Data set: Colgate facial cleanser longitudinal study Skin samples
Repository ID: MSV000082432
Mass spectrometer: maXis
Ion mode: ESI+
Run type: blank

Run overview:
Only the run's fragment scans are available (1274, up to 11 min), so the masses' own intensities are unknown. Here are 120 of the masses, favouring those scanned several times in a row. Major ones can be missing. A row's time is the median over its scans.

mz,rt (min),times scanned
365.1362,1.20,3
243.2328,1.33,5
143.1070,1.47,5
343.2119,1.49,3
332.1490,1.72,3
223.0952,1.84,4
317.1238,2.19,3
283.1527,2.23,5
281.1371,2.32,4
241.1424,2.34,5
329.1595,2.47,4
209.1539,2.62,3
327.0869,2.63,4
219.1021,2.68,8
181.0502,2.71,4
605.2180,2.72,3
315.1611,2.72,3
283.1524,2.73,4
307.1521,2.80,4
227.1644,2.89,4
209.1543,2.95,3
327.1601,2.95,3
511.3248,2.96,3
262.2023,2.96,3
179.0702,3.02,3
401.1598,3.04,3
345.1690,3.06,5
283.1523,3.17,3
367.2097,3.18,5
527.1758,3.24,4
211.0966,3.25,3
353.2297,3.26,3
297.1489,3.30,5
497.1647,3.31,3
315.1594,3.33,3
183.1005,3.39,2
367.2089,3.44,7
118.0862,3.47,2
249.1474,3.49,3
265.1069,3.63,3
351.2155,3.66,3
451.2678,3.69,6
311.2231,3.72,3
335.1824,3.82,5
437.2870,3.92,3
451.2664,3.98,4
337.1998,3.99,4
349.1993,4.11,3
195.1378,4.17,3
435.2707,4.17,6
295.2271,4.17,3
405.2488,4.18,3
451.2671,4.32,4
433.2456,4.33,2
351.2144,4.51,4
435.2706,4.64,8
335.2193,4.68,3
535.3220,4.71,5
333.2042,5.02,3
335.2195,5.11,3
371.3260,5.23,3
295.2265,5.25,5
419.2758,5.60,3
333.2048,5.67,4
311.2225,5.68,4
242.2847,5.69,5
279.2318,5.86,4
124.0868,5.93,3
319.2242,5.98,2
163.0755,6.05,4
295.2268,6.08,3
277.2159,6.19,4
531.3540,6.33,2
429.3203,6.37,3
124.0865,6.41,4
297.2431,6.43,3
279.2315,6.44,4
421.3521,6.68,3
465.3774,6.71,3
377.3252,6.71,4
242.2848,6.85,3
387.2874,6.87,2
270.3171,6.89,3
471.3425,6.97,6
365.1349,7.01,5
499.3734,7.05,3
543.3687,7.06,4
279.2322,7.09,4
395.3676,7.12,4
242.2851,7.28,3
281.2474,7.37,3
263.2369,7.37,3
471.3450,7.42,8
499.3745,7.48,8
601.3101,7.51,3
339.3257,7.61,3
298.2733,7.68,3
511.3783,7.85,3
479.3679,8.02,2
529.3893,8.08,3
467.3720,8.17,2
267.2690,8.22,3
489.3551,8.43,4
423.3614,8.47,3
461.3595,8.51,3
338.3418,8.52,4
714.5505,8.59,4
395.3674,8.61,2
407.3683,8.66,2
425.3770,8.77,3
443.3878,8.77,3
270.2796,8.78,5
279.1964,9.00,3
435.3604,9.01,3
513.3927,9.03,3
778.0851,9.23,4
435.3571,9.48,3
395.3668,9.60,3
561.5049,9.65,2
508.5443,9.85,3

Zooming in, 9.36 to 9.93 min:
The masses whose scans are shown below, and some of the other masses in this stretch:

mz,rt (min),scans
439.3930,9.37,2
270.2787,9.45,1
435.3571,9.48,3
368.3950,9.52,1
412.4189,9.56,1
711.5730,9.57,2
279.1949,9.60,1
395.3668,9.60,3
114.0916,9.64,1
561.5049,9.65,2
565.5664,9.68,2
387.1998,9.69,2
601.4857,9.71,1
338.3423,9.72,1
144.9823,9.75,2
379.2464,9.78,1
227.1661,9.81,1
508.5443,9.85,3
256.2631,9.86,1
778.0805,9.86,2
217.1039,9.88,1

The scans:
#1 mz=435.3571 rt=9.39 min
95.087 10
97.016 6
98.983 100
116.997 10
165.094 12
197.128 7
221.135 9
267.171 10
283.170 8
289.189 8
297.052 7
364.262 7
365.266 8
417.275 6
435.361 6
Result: C24H52O4P+; most likely C24H51O4P as [M+H]+. No structure assigned. A better scan would help confirm this. (p = 0.73).
Ranked candidates for C24H51O4P [M+H]+:
- Tris(2-ethylhexyl)phosphate, CCCCC(CC)COP(=O)(OCC(CC)CCCC)OCC(CC)CCCC 0.27
- didodecyl hydrogen phosphate, CCCCCCCCCCCCOP(=O)(O)OCCCCCCCCCCCC 0.05
- trioctyl phosphate, CCCCCCCCOP(=O)(OCCCCCCCC)OCCCCCCCC 0.03
- something else 0.65
Annotated peaks:
- 95.087: C7H11+
- 98.983: H4O4P+
- 197.128: C8H22O3P+
- 267.171: C12H28O4P+
- 435.361: C24H52O4P+ precursor

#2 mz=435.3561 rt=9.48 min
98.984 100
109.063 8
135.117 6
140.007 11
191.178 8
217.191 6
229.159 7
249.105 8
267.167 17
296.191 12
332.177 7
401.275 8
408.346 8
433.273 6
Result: The ion is C24H52O4P+. A better scan would help confirm this. (p = 0.96).
Ranked candidates for C24H51O4P [M+H]+:
- Tris(2-ethylhexyl)phosphate, CCCCC(CC)COP(=O)(OCC(CC)CCCC)OCC(CC)CCCC 0.47
- didodecyl hydrogen phosphate, CCCCCCCCCCCCOP(=O)(O)OCCCCCCCCCCCC 0.04
- something else 0.49
Annotated peaks:
- 98.984: H4O4P+
- 135.117: C10H15+
- 191.178: C14H23+

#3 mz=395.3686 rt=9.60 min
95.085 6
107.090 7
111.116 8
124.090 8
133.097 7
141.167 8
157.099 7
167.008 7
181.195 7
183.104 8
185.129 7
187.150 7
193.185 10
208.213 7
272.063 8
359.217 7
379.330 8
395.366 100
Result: Ion formula probably C29H47+. A better scan would help confirm this.

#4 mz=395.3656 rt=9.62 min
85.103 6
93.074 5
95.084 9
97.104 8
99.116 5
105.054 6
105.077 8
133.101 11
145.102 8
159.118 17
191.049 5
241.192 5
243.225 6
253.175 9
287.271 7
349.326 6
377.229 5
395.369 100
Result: Ion formula probably C29H47+.

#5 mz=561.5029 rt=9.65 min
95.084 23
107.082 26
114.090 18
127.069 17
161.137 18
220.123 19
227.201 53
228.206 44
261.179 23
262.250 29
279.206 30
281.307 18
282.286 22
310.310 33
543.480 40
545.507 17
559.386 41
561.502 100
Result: Not annotated.

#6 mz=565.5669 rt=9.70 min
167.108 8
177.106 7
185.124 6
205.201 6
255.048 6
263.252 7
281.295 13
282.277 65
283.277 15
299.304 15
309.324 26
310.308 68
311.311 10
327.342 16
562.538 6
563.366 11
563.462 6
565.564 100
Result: Tentatively N-[2-(hexadecanoylamino)ethyl]octadecanamide, CCCCCCCCCCCCCCCCCC(=O)NCCNC(=O)CCCCCCCCCCCCCCC or a related isomer (C36H72N2O2, [M+H]+). (p = 0.69).
Annotated peaks:
- 281.295: C18H37N2+
- 282.277: C18H36NO+
- 299.304: C18H39N2O+
- 309.324: C20H41N2+
- 310.308: C20H40NO+
- 565.564: C36H73N2O2+ precursor

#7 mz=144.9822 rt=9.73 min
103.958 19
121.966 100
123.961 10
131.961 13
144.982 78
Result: Ion formula probably C5H2N2NaS+. A better scan would help confirm this. Some main peaks are unassigned, so the spectrum may be mixed.

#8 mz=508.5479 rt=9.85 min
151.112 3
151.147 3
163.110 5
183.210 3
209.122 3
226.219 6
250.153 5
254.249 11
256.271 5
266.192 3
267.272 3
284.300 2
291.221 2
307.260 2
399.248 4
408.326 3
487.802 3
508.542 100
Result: Ion formula probably C34H70NO+. A better scan would help confirm this.

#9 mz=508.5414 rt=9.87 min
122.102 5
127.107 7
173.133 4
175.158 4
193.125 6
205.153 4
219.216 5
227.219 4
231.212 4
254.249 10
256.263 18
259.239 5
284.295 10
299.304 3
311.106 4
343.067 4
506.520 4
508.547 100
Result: Ion formula probably C34H70NO+. A better scan would help confirm this.

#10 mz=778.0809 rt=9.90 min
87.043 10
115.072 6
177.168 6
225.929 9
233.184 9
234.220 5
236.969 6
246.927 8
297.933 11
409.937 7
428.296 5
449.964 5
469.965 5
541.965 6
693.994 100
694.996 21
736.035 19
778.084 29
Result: Mass differences fit C3H6 to 736.035. By mass alone: 87.043 C4H7O2+.

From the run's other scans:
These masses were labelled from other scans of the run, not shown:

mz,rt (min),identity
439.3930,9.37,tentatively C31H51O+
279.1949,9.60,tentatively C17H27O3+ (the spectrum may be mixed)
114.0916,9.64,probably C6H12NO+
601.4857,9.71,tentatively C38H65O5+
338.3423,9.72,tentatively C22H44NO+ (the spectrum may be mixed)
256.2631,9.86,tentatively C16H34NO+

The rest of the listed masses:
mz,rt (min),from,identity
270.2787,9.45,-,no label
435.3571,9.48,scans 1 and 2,probably C24H51O4P [M+H]+
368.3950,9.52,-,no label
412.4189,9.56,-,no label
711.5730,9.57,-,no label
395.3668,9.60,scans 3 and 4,tentatively C29H47+
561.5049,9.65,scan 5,no label
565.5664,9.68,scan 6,"tentatively N-[2-(hexadecanoylamino)ethyl]octadecanamide or an isomer, C36H72N2O2 [M+H]+, usually a lab contaminant"
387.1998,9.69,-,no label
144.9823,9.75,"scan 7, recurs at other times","tentatively C5H2N2NaS+ (the spectrum may be mixed) (perhaps background, or a peak's tail)"
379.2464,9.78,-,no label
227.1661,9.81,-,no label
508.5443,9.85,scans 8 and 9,tentatively C34H70NO+
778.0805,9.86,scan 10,no label
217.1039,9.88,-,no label